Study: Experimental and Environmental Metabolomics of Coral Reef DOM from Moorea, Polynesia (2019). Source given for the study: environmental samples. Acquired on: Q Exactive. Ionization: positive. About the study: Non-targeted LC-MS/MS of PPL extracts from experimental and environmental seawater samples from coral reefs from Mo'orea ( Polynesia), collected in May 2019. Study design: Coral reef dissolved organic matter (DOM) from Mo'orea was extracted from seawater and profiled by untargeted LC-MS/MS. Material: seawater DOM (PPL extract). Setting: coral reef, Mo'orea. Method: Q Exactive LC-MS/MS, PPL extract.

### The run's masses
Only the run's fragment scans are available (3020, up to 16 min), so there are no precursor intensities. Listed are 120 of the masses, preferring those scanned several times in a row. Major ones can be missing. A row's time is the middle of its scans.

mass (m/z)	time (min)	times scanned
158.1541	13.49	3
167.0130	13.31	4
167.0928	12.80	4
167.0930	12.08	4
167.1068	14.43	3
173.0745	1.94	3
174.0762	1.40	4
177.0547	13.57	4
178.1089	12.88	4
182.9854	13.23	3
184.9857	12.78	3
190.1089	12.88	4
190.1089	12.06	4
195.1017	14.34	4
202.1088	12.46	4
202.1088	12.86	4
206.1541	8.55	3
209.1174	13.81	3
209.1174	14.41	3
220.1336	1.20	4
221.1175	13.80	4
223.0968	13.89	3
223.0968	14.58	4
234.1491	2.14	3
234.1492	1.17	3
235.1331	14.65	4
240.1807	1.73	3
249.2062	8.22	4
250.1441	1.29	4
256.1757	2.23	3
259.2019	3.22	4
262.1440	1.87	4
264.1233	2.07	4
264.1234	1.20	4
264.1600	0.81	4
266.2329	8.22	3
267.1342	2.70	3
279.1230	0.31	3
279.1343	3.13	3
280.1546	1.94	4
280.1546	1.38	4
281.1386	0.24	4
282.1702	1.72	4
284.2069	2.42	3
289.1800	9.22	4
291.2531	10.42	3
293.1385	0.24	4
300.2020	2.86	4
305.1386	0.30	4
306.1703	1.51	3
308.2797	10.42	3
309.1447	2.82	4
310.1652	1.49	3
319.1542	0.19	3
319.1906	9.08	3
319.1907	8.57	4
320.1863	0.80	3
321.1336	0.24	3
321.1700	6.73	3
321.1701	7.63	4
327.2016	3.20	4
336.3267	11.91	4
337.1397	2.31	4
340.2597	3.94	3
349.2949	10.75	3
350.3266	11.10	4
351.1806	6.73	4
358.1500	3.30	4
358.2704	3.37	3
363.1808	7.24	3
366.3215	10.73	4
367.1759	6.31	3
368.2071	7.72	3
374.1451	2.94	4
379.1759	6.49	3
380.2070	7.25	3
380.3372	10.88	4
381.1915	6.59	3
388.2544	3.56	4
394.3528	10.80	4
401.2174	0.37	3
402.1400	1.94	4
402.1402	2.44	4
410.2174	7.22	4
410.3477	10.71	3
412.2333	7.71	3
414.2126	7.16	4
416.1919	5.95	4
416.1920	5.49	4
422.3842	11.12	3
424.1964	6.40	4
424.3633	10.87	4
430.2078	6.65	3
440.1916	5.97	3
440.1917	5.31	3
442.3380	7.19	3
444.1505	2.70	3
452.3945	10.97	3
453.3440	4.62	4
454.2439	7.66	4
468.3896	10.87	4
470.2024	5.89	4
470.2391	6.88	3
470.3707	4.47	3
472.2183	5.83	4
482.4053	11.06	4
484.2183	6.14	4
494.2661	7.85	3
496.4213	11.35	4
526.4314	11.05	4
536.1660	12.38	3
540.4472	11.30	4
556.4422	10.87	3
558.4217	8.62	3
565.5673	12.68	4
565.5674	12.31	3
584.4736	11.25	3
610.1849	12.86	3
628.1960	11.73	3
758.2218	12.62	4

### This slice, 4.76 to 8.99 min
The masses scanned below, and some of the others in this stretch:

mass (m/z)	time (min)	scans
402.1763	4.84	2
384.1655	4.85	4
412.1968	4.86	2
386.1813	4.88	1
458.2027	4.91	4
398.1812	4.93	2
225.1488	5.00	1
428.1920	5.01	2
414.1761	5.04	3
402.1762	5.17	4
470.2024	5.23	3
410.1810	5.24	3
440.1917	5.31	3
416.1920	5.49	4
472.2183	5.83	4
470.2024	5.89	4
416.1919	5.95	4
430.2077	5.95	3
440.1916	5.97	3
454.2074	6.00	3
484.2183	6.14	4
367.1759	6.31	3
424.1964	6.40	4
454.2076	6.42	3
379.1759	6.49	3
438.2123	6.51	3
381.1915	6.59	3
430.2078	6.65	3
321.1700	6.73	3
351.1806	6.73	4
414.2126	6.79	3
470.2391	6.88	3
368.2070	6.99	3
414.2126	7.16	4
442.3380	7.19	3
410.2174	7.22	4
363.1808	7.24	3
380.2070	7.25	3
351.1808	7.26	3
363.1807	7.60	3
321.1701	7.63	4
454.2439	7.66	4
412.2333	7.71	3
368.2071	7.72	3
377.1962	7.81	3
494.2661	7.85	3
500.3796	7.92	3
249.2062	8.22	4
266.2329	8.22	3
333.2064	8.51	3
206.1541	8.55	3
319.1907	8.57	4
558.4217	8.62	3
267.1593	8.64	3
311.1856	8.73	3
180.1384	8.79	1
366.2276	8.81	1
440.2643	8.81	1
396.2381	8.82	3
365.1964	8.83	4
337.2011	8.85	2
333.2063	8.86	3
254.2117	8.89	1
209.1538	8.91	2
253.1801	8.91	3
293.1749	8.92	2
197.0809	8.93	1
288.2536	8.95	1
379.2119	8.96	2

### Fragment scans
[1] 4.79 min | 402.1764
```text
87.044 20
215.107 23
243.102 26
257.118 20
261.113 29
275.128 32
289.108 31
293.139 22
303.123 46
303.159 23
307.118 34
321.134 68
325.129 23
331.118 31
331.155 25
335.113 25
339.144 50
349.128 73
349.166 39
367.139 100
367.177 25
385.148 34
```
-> Ion C18H28NO9+, likely [M+NH4]+ of C18H24O9; structure open. (p = 0.97).
Assigned peaks: 367.139: C18H23O8+ (H2O + NH3 lost) | 349.128: C18H21O7+ (2 H2O + NH3 lost) | 339.144: C17H23O7+ (CH5NO2 lost) | 335.113: C17H19O7+ | 331.118: C18H19O6+ | 325.129: C16H21O7+ (C2H7NO2 lost) | 321.134: C17H21O6+ | 307.118: C16H19O6+ | 303.123: C17H19O5+ | 293.139: C16H21O5+ (C2H7NO4 lost) | 289.108: C16H17O5+ | 275.128: C16H19O4+ | 261.113: C15H17O4+ | 257.118: C16H17O3+ | 243.102: C15H15O3+ | 215.107: C14H15O2+ | 87.044: C4H7O2+

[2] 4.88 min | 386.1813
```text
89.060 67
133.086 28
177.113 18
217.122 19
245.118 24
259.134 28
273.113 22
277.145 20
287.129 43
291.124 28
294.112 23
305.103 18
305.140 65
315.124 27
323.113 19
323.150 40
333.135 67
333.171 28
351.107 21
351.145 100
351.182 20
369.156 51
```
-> Ion C18H28NO8+, likely [M+NH4]+ of C18H24O8; structure open. (p = 0.98).
Assigned peaks: 369.156: C18H25O8+ (NH3 lost) | 351.145: C18H23O7+ (H2O + NH3 lost) | 333.135: C18H21O6+ (2 H2O + NH3 lost) | 323.113: C16H19O7+ | 315.124: C18H19O5+ | 305.140: C17H21O5+ | 305.103: C16H17O6+ | 291.124: C16H19O5+ | 287.129: C17H19O4+ | 277.145: C16H21O4+ (C2H7NO4 lost) | 273.113: C16H17O4+ | 259.134: C16H19O3+ | 245.118: C15H17O3+ | 217.122: C14H17O2+ (C4H11NO6 lost) | 177.113: C8H17O4+ | 133.086: C6H13O3+ | 89.060: C4H9O2+

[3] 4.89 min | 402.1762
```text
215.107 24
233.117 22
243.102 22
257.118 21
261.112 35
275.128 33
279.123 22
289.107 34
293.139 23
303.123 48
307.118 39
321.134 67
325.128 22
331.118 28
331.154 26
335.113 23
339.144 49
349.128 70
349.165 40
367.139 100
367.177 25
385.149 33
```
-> Ion C18H28NO9+, likely [M+NH4]+ of C18H24O9; structure open. (p = 0.97).
Assigned peaks: 385.149: C18H25O9+ (NH3 lost) | 367.139: C18H23O8+ (H2O + NH3 lost) | 349.128: C18H21O7+ (2 H2O + NH3 lost) | 339.144: C17H23O7+ (CH5NO2 lost) | 335.113: C17H19O7+ | 331.118: C18H19O6+ | 325.128: C16H21O7+ (C2H7NO2 lost) | 321.134: C17H21O6+ | 307.118: C16H19O6+ | 303.123: C17H19O5+ | 293.139: C16H21O5+ (C2H7NO4 lost) | 289.107: C16H17O5+ | 279.123: C15H19O5+ (C3H9NO4 lost) | 275.128: C16H19O4+ | 261.112: C15H17O4+ | 257.118: C16H17O3+ | 243.102: C15H15O3+ | 233.117: C14H17O3+ (C4H11NO6 lost) | 215.107: C14H15O2+

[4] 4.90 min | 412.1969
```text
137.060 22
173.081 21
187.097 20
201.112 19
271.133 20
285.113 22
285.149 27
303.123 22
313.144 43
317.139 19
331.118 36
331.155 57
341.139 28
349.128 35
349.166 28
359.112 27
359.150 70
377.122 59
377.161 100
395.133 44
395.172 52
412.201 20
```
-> Ion C20H30NO8+, likely [M+NH4]+ of C20H26O8; structure open. (p = 0.98).
Assigned peaks: 412.201: C20H30NO8+ precursor | 395.172: C20H27O8+ (NH3 lost) | 377.161: C20H25O7+ (H2O + NH3 lost) | 359.150: C20H23O6+ (2 H2O + NH3 lost) | 349.166: C19H25O6+ (CH5NO2 lost) | 349.128: C18H21O7+ | 341.139: C20H21O5+ | 331.155: C19H23O5+ | 331.118: C18H19O6+ | 317.139: C18H21O5+ | 313.144: C19H21O4+ | 303.123: C17H19O5+ | 285.149: C18H21O3+ | 285.113: C17H17O4+ | 271.133: C17H19O3+ | 201.112: C10H17O4+ | 187.097: C9H15O4+ | 173.081: C8H13O4+ | 137.060: C8H9O2+

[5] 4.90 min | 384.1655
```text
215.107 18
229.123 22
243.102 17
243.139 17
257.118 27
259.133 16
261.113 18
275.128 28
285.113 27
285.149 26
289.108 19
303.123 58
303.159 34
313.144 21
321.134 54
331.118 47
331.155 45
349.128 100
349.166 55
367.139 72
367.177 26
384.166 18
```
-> The ion is C18H26NO8+. (p = 1.00).
Assigned peaks: 384.166: C18H26NO8+ precursor | 367.139: C18H23O8+ (NH3 lost) | 349.128: C18H21O7+ (H2O + NH3 lost) | 331.118: C18H19O6+ (2 H2O + NH3 lost) | 321.134: C17H21O6+ (CH5NO2 lost) | 303.123: C17H19O5+ | 289.108: C16H17O5+ | 285.113: C17H17O4+ | 275.128: C16H19O4+ (C2H7NO4 lost) | 261.113: C15H17O4+ (C3H9NO4 lost) | 259.133: C16H19O3+ (C2H7NO5 lost) | 257.118: C16H17O3+ | 243.139: C16H19O2+ (C2H7NO6 lost) | 243.102: C15H15O3+ | 229.123: C15H17O2+ (C3H9NO6 lost) | 215.107: C14H15O2+ (C4H11NO6 lost)

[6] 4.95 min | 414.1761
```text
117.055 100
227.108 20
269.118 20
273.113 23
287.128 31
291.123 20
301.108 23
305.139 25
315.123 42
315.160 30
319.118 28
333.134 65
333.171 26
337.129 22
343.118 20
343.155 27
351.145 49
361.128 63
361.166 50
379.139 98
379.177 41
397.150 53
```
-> Ion C19H28NO9+, likely [M+NH4]+ of C19H24O9; structure open. (p = 0.96).
Assigned peaks: 397.150: C19H25O9+ (NH3 lost) | 379.139: C19H23O8+ (H2O + NH3 lost) | 361.128: C19H21O7+ (2 H2O + NH3 lost) | 351.145: C18H23O7+ (CH5NO2 lost) | 343.118: C19H19O6+ | 337.129: C17H21O7+ (C2H7NO2 lost) | 333.134: C18H21O6+ | 319.118: C17H19O6+ | 315.123: C18H19O5+ | 305.139: C17H21O5+ (C2H7NO4 lost) | 301.108: C17H17O5+ | 291.123: C16H19O5+ (C3H9NO4 lost) | 287.128: C17H19O4+ | 273.113: C16H17O4+ | 269.118: C17H17O3+ | 227.108: C15H15O2+ | 117.055: C5H9O3+

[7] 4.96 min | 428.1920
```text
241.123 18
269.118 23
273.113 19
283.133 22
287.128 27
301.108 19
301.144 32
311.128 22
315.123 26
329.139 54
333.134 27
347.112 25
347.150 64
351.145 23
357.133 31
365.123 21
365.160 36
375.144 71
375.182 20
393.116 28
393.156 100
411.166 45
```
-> Ion C20H30NO9+, likely [M+NH4]+ of C20H26O9; structure open. (p = 0.98).
Assigned peaks: 411.166: C20H27O9+ (NH3 lost) | 393.156: C20H25O8+ (H2O + NH3 lost) | 375.144: C20H23O7+ (2 H2O + NH3 lost) | 365.160: C19H25O7+ (CH5NO2 lost) | 365.123: C18H21O8+ | 357.133: C20H21O6+ | 351.145: C18H23O7+ (C2H7NO2 lost) | 347.150: C19H23O6+ | 347.112: C18H19O7+ | 333.134: C18H21O6+ | 329.139: C19H21O5+ | 315.123: C18H19O5+ | 311.128: C19H19O4+ | 301.144: C18H21O4+ | 301.108: C17H17O5+ | 287.128: C17H19O4+ | 283.133: C18H19O3+ | 269.118: C17H17O3+

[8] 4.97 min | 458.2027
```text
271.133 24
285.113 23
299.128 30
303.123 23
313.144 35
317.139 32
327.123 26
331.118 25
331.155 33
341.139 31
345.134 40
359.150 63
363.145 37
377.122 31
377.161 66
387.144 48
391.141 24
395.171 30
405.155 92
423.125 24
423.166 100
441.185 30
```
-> Ion C21H32NO10+, likely [M+NH4]+ of C21H28O10; structure open. (p = 0.96).
Assigned peaks: 423.166: C21H27O9+ (H2O + NH3 lost) | 405.155: C21H25O8+ (2 H2O + NH3 lost) | 395.171: C20H27O8+ (CH5NO2 lost) | 387.144: C21H23O7+ | 377.161: C20H25O7+ | 363.145: C19H23O7+ | 359.150: C20H23O6+ | 345.134: C19H21O6+ | 341.139: C20H21O5+ | 331.155: C19H23O5+ | 331.118: C18H19O6+ | 327.123: C19H19O5+ | 317.139: C18H21O5+ | 313.144: C19H21O4+ | 299.128: C18H19O4+

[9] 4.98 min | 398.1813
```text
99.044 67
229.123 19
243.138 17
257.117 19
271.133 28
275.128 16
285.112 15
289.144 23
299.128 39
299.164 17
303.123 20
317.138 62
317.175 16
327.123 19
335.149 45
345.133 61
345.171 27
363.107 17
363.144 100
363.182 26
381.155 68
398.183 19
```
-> The ion is C19H28NO8+. (p = 1.00).
Assigned peaks: 398.183: C19H28NO8+ precursor | 381.155: C19H25O8+ (NH3 lost) | 363.144: C19H23O7+ (H2O + NH3 lost) | 345.133: C19H21O6+ (2 H2O + NH3 lost) | 335.149: C18H23O6+ (CH5NO2 lost) | 327.123: C19H19O5+ | 317.138: C18H21O5+ | 303.123: C17H19O5+ | 299.128: C18H19O4+ | 289.144: C17H21O4+ (C2H7NO4 lost) | 285.112: C17H17O4+ | 275.128: C16H19O4+ (C3H9NO4 lost) | 271.133: C17H19O3+ | 257.117: C16H17O3+ | 243.138: C16H19O2+ (C3H9NO6 lost) | 229.123: C15H17O2+ (C4H11NO6 lost) | 99.044: C5H7O2+

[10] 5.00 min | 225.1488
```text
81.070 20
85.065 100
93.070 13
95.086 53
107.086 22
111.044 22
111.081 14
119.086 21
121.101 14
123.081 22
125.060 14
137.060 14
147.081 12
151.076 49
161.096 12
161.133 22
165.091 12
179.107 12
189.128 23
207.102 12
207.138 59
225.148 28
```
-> The ion is C13H21O3+. (p = 1.00).
Assigned peaks: 225.148: C13H21O3+ precursor | 207.138: C13H19O2+ (H2O lost) | 189.128: C13H17O+ (2 H2O lost) | 179.107: C11H15O2+ (C2H6O lost) | 165.091: C10H13O2+ (C3H8O lost) | 161.133: C12H17+ (CH2O2 + H2O lost) | 161.096: C11H13O+ | 151.076: C9H11O2+ (C4H10O lost) | 147.081: C10H11O+ | 137.060: C8H9O2+ (C5H12O lost) | 125.060: C7H9O2+ (C6H12O lost) | 123.081: C8H11O+ (C5H10O2 lost) | 121.101: C9H13+ (C4H8O3 lost) | 119.086: C9H11+ (C4H10O3 lost) | 111.081: C7H11O+ (C6H10O2 lost) | 111.044: C6H7O2+ (C7H14O lost) | 107.086: C8H11+ (C5H10O3 lost) | 95.086: C7H11+ (C6H10O3 lost) | 93.070: C7H9+ (C6H12O3 lost) | 85.065: C5H9O+ (C8H12O2 lost) | 81.070: C6H9+ (C7H12O3 lost)

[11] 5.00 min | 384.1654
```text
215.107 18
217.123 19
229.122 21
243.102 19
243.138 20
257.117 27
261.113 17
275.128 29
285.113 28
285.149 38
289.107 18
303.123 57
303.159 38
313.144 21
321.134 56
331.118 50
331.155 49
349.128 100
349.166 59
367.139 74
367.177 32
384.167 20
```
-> Ion C18H26NO8+, likely [M+NH4]+ of C18H22O8; structure open. (p = 0.98).
Assigned peaks: 384.167: C18H26NO8+ precursor | 367.139: C18H23O8+ (NH3 lost) | 349.128: C18H21O7+ (H2O + NH3 lost) | 331.118: C18H19O6+ (2 H2O + NH3 lost) | 321.134: C17H21O6+ (CH5NO2 lost) | 303.123: C17H19O5+ | 289.107: C16H17O5+ | 285.113: C17H17O4+ | 275.128: C16H19O4+ (C2H7NO4 lost) | 261.113: C15H17O4+ (C3H9NO4 lost) | 257.117: C16H17O3+ | 243.138: C16H19O2+ (C2H7NO6 lost) | 243.102: C15H15O3+ | 229.122: C15H17O2+ (C3H9NO6 lost) | 217.123: C14H17O2+ (C4H9NO6 lost) | 215.107: C14H15O2+ (C4H11NO6 lost)

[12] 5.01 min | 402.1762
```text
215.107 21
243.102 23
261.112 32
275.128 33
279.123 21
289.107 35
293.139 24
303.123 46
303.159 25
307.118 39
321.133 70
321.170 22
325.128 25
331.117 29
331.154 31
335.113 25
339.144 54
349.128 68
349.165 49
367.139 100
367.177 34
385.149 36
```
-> Ion C18H28NO9+, likely [M+NH4]+ of C18H24O9; structure open. (p = 0.94).
Assigned peaks: 385.149: C18H25O9+ (NH3 lost) | 367.139: C18H23O8+ (H2O + NH3 lost) | 349.128: C18H21O7+ (2 H2O + NH3 lost) | 339.144: C17H23O7+ (CH5NO2 lost) | 335.113: C17H19O7+ | 331.117: C18H19O6+ | 325.128: C16H21O7+ (C2H7NO2 lost) | 321.133: C17H21O6+ | 307.118: C16H19O6+ | 303.123: C17H19O5+ | 293.139: C16H21O5+ (C2H7NO4 lost) | 289.107: C16H17O5+ | 279.123: C15H19O5+ (C3H9NO4 lost) | 275.128: C16H19O4+ | 261.112: C15H17O4+ | 243.102: C15H15O3+ | 215.107: C14H15O2+

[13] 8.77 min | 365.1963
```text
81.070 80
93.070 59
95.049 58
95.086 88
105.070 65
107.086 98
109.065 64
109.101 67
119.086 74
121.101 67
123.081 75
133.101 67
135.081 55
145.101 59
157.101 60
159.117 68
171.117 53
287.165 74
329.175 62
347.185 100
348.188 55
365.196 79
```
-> The ion is C20H29O6+. (p = 0.99).
Assigned peaks: 365.196: C20H29O6+ precursor | 347.185: C20H27O5+ (H2O lost) | 329.175: C20H25O4+ (2 H2O lost) | 287.165: C18H23O3+ (C2H6O3 lost) | 171.117: C13H15+ (C7H14O6 lost) | 159.117: C12H15+ | 157.101: C12H13+ | 145.101: C11H13+ | 135.081: C9H11O+ | 133.101: C10H13+ | 123.081: C8H11O+ | 121.101: C9H13+ | 119.086: C9H11+ | 109.101: C8H13+ | 109.065: C7H9O+ | 107.086: C8H11+ | 105.070: C8H9+ | 95.086: C7H11+ | 95.049: C6H7O+ | 93.070: C7H9+ | 81.070: C6H9+

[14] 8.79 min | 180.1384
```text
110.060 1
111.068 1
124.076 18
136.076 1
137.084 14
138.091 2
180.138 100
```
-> The ion is C11H18NO+. (p = 1.00).
Assigned peaks: 180.138: C11H18NO+ precursor | 138.091: C8H12NO+ (C3H6 lost) | 137.084: C8H11NO+• | 124.076: C7H10NO+ (C4H8 lost) | 110.060: C6H8NO+ (C5H10 lost)

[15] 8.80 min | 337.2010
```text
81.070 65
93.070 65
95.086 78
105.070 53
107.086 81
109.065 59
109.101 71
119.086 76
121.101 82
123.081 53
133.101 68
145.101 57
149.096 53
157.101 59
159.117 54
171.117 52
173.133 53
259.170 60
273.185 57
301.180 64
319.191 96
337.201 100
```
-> Ion C19H29O5+, likely [M+H]+ of C19H28O5; structure open. (p = 0.83).
Assigned peaks: 337.201: C19H29O5+ precursor | 319.191: C19H27O4+ (H2O lost) | 301.180: C19H25O3+ (2 H2O lost) | 273.185: C18H25O2+ (CH2O2 + H2O lost) | 259.170: C17H23O2+ (C2H6O3 lost) | 173.133: C13H17+ (C6H12O5 lost) | 171.117: C13H15+ (C6H14O5 lost) | 159.117: C12H15+ (C7H14O5 lost) | 157.101: C12H13+ (C7H16O5 lost) | 149.096: C10H13O+ (C9H16O4 lost) | 145.101: C11H13+ (C8H16O5 lost) | 133.101: C10H13+ | 123.081: C8H11O+ | 121.101: C9H13+ | 119.086: C9H11+ | 109.101: C8H13+ | 109.065: C7H9O+ | 107.086: C8H11+ | 105.070: C8H9+ | 95.086: C7H11+ | 93.070: C7H9+ | 81.070: C6H9+

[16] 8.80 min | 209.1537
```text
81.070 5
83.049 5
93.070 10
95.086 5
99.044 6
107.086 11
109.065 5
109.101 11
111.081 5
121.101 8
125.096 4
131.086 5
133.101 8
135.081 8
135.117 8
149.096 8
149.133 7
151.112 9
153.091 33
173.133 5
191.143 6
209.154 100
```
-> The ion is C13H21O2+. (p = 1.00).
Assigned peaks: 209.154: C13H21O2+ precursor | 191.143: C13H19O+ (H2O lost) | 173.133: C13H17+ (2 H2O lost) | 153.091: C9H13O2+ (C4H8 lost) | 151.112: C10H15O+ (C3H6O lost) | 149.133: C11H17+ (C2H4O2 lost) | 149.096: C10H13O+ (C3H8O lost) | 135.117: C10H15+ (C3H6O2 lost) | 135.081: C9H11O+ (C4H10O lost) | 133.101: C10H13+ (C3H8O2 lost) | 131.086: C10H11+ | 125.096: C8H13O+ (C5H8O lost) | 121.101: C9H13+ (C4H8O2 lost) | 111.081: C7H11O+ (C6H10O lost) | 109.101: C8H13+ (C5H8O2 lost) | 109.065: C7H9O+ (C6H12O lost) | 107.086: C8H11+ (C5H10O2 lost) | 99.044: C5H7O2+ (C8H14 lost) | 95.086: C7H11+ (C6H10O2 lost) | 93.070: C7H9+ (C6H12O2 lost) | 83.049: C5H7O+ (C8H14O lost) | 81.070: C6H9+ (C7H12O2 lost)

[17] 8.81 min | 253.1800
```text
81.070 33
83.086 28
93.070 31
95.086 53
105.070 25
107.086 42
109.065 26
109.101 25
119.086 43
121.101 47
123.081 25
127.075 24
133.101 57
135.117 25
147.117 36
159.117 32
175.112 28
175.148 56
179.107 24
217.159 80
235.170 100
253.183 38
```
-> The ion is C15H25O3+. (p = 1.00).
Assigned peaks: 253.183: C15H25O3+ precursor | 235.170: C15H23O2+ (H2O lost) | 217.159: C15H21O+ (2 H2O lost) | 179.107: C11H15O2+ (C4H10O lost) | 175.148: C13H19+ (C2H6O3 lost) | 175.112: C12H15O+ | 159.117: C12H15+ | 147.117: C11H15+ (C4H10O3 lost) | 135.117: C10H15+ (C5H10O3 lost) | 133.101: C10H13+ (C5H12O3 lost) | 127.075: C7H11O2+ (C8H14O lost) | 123.081: C8H11O+ (C7H14O2 lost) | 121.101: C9H13+ (C6H12O3 lost) | 119.086: C9H11+ (C6H14O3 lost) | 109.101: C8H13+ (C7H12O3 lost) | 109.065: C7H9O+ (C8H16O2 lost) | 107.086: C8H11+ (C7H14O3 lost) | 105.070: C8H9+ (C7H16O3 lost) | 95.086: C7H11+ (C8H14O3 lost) | 93.070: C7H9+ (C8H16O3 lost) | 83.086: C6H11+ (C9H14O3 lost) | 81.070: C6H9+ (C9H16O3 lost)

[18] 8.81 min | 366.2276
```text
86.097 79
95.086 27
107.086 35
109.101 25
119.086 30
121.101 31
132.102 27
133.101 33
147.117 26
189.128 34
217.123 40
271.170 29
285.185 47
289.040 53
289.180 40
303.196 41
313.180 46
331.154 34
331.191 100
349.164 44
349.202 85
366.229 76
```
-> The ion is C20H32NO5+. (p = 0.99).
Assigned peaks: 366.229: C20H32NO5+ precursor | 349.202: C20H29O5+ (NH3 lost) | 331.191: C20H27O4+ (H2O + NH3 lost) | 313.180: C20H25O3+ (2 H2O + NH3 lost) | 303.196: C19H27O3+ (CH5NO2 lost) | 289.180: C18H25O3+ (C2H7NO2 lost) | 285.185: C19H25O2+ | 271.170: C18H23O2+ | 217.123: C14H17O2+ (C6H15NO3 lost) | 189.128: C13H17O+ (C7H15NO4 lost) | 147.117: C11H15+ | 133.101: C10H13+ | 121.101: C9H13+ | 119.086: C9H11+ | 109.101: C8H13+ | 107.086: C8H11+ | 95.086: C7H11+

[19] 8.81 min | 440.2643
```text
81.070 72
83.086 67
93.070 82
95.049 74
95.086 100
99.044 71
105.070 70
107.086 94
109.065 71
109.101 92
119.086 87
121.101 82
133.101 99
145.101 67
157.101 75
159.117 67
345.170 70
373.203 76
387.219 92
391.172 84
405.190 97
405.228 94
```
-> Ion C23H38NO7+, likely [M+NH4]+ of C23H34O7; structure open. (p = 0.98).
Assigned peaks: 405.228: C23H33O6+ (H2O + NH3 lost) | 345.170: C20H25O5+ | 159.117: C12H15+ | 157.101: C12H13+ | 145.101: C11H13+ | 133.101: C10H13+ | 121.101: C9H13+ | 119.086: C9H11+ | 109.101: C8H13+ | 109.065: C7H9O+ | 107.086: C8H11+ | 105.070: C8H9+ | 99.044: C5H7O2+ | 95.086: C7H11+ | 95.049: C6H7O+ | 93.070: C7H9+ | 83.086: C6H11+ | 81.070: C6H9+

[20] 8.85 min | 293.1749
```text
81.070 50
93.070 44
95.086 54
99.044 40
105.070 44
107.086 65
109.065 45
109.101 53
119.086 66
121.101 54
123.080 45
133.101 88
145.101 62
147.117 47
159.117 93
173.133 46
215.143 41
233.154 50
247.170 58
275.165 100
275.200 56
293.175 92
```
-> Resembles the [M+H]+ spectrum of parthenolide (C=C1C(=O)OC2C1CCC(C)=CCCC1(C)OC21, m/z 249.1485); the precursor differs by +C2H4O. 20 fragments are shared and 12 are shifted. Formula C17H24O4, [M+H]+. The link is tentative.
Assigned peaks: 293.175: C17H25O4+ precursor | 275.165: C17H23O3+ (H2O lost) | 247.170: C16H23O2+ (CH2O2 lost) | 233.154: C15H21O2+ (C2H4O2 lost) | 215.143: C15H19O+ (C2H6O3 lost) | 159.117: C12H15+ (C5H10O4 lost) | 147.117: C11H15+ (C6H10O4 lost) | 145.101: C11H13+ (C6H12O4 lost) | 133.101: C10H13+ (C7H12O4 lost) | 123.080: C8H11O+ (C9H14O3 lost) | 121.101: C9H13+ (C8H12O4 lost) | 119.086: C9H11+ (C8H14O4 lost) | 109.101: C8H13+ (C9H12O4 lost) | 109.065: C7H9O+ (C10H16O3 lost) | 107.086: C8H11+ (C9H14O4 lost) | 105.070: C8H9+ (C9H16O4 lost) | 95.086: C7H11+ (C10H14O4 lost) | 93.070: C7H9+ | 81.070: C6H9+

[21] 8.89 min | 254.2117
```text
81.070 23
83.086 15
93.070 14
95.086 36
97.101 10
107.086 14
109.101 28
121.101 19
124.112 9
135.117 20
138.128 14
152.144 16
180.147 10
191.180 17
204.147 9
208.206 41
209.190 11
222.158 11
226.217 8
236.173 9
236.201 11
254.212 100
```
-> The ion is C15H28NO2+. (p = 0.99).
Assigned peaks: 254.212: C15H28NO2+ precursor | 236.201: C15H26NO+ (H2O lost) | 226.217: C14H28NO+ (CO lost) | 209.190: C14H25O+ (CH3NO lost) | 208.206: C14H26N+ (CH2O2 lost) | 191.180: C14H23+ (CH5NO2 lost) | 152.144: C10H18N+ (C5H10O2 lost) | 138.128: C9H16N+ (C6H12O2 lost) | 135.117: C10H15+ (C5H13NO2 lost) | 124.112: C8H14N+ (C7H14O2 lost) | 121.101: C9H13+ (C6H15NO2 lost) | 109.101: C8H13+ (C7H15NO2 lost) | 107.086: C8H11+ (C7H17NO2 lost) | 97.101: C7H13+ (C8H15NO2 lost) | 95.086: C7H11+ (C8H17NO2 lost) | 93.070: C7H9+ (C8H19NO2 lost) | 83.086: C6H11+ (C9H17NO2 lost) | 81.070: C6H9+ (C9H19NO2 lost)

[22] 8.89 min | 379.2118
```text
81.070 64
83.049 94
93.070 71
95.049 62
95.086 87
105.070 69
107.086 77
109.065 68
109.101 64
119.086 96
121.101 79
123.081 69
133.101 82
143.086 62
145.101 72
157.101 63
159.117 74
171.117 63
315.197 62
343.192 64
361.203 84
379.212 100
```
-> The ion is C21H31O6+. (p = 1.00).
Assigned peaks: 379.212: C21H31O6+ precursor | 343.192: C21H27O4+ (2 H2O lost) | 171.117: C13H15+ | 159.117: C12H15+ | 157.101: C12H13+ | 145.101: C11H13+ | 143.086: C11H11+ | 133.101: C10H13+ | 123.081: C8H11O+ | 121.101: C9H13+ | 119.086: C9H11+ | 109.101: C8H13+ | 109.065: C7H9O+ | 107.086: C8H11+ | 105.070: C8H9+ | 95.086: C7H11+ | 95.049: C6H7O+ | 93.070: C7H9+ | 83.049: C5H7O+ | 81.070: C6H9+

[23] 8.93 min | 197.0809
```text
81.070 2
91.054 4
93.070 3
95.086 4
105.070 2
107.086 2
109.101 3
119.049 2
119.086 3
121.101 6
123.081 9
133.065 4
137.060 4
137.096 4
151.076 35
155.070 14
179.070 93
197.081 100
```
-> C10H12O4, seen as [M+H]+. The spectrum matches Xanthoxylin, COc1cc(O)c(C(C)=O)c(OC)c1 (MSI level 2).
Assigned peaks: 197.081: C10H13O4+ precursor | 179.070: C10H11O3+ (H2O lost) | 155.070: C8H11O3+ (C2H2O lost) | 151.076: C9H11O2+ (CH2O2 lost) | 137.060: C8H9O2+ (C2H4O2 lost) | 133.065: C9H9O+ (CH2O2 + H2O lost) | 123.081: C8H11O+ (C2H2O3 lost) | 119.049: C8H7O+ (C2H6O3 lost) | 93.070: C7H9+ (C3H4O4 lost) | 91.054: C7H7+ (C3H6O4 lost)

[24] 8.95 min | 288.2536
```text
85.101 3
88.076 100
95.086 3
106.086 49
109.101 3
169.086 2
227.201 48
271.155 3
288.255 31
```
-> Level 2: Lauryl diethanolamide | C16H33NO3 | [M+H]+ | CCCCCCCCCCCC(=O)N(CCO)CCO The spectrum does not place double bonds or branches.
Assigned peaks: 288.255: C16H34NO3+ precursor | 227.201: C14H27O2+ (C2H7NO lost) | 109.101: C8H13+ | 106.086: C4H12NO2+ (C12H22O lost) | 95.086: C7H11+ | 88.076: C4H10NO+ | 85.101: C6H13+

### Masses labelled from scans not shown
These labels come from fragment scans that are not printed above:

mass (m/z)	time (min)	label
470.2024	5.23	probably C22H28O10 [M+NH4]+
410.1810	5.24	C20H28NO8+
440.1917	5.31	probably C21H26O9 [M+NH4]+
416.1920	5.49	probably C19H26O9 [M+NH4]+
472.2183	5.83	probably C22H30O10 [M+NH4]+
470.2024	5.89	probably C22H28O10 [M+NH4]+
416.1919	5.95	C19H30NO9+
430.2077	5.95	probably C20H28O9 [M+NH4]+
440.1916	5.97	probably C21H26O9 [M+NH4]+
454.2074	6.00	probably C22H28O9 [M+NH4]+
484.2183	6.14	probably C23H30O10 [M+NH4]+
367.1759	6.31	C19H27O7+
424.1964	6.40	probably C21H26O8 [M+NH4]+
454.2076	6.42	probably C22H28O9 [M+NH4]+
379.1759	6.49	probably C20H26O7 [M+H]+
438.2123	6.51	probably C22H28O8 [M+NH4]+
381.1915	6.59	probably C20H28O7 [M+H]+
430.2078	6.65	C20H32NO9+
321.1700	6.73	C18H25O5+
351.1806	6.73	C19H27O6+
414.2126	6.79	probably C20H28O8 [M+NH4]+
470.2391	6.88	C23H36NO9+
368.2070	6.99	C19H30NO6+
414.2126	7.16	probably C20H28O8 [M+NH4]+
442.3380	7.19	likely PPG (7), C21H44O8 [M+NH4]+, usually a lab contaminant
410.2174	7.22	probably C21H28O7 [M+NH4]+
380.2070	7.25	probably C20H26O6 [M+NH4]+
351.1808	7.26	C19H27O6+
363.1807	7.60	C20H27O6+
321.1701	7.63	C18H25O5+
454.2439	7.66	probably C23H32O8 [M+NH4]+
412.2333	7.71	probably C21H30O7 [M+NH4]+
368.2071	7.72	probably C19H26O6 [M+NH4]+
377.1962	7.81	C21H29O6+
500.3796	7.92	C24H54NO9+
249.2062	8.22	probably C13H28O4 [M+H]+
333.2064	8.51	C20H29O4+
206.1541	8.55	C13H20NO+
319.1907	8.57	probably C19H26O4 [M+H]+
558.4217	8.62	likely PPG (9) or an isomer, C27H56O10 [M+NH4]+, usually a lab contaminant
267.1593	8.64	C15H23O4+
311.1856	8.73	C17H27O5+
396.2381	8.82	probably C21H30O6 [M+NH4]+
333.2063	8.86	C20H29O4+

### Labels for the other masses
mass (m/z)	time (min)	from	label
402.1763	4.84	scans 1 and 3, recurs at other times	probably C18H24O9 [M+NH4]+ (perhaps background, or a peak's tail)
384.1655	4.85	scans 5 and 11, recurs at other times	probably C18H22O8 [M+NH4]+ (perhaps background, or a peak's tail)
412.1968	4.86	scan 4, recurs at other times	probably C20H26O8 [M+NH4]+ (perhaps background, or a peak's tail)
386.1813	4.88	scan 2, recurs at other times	probably C18H24O8 [M+NH4]+ (perhaps background, or a peak's tail)
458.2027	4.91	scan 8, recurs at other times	probably C21H28O10 [M+NH4]+ (perhaps background, or a peak's tail)
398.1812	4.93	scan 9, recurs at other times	C19H28NO8+ (perhaps background, or a peak's tail)
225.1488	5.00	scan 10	C13H21O3+
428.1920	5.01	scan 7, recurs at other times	probably C20H26O9 [M+NH4]+ (perhaps background, or a peak's tail)
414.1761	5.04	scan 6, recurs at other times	probably C19H24O9 [M+NH4]+ (perhaps background, or a peak's tail)
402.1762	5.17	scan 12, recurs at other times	probably C18H24O9 [M+NH4]+ (perhaps background, or a peak's tail)
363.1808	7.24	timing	probably [M+H]+ of the molecule that gives 380.2070 (C20H26O6)
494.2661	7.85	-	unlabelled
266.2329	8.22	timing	probably [M+NH4]+ of the molecule that gives 249.2062 (C13H28O4)
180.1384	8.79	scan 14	C11H18NO+
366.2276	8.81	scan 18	C20H32NO5+
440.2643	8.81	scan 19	probably C23H34O7 [M+NH4]+
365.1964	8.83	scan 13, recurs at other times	C20H29O6+ (perhaps background, or a peak's tail)
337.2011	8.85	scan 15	probably C19H28O5 [M+H]+
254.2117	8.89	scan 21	C15H28NO2+
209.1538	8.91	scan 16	C13H21O2+
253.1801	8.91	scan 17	C15H25O3+
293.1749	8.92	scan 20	probably C17H24O4 [M+H]+
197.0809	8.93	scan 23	putatively Xanthoxylin, C10H12O4 [M+H]+
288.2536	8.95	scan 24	putatively Lauryl diethanolamide or an isomer, C16H33NO3 [M+H]+, usually a lab contaminant
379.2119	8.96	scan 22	C21H31O6+

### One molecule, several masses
- At 7.25 min, 2 masses probably come from one molecule, C20H26O6: 380.2070 [M+NH4]+ and 363.1808 [M+H]+.
- At 8.22 min, 2 masses probably come from one molecule, C13H28O4: 249.2062 [M+H]+ and 266.2329 [M+NH4]+.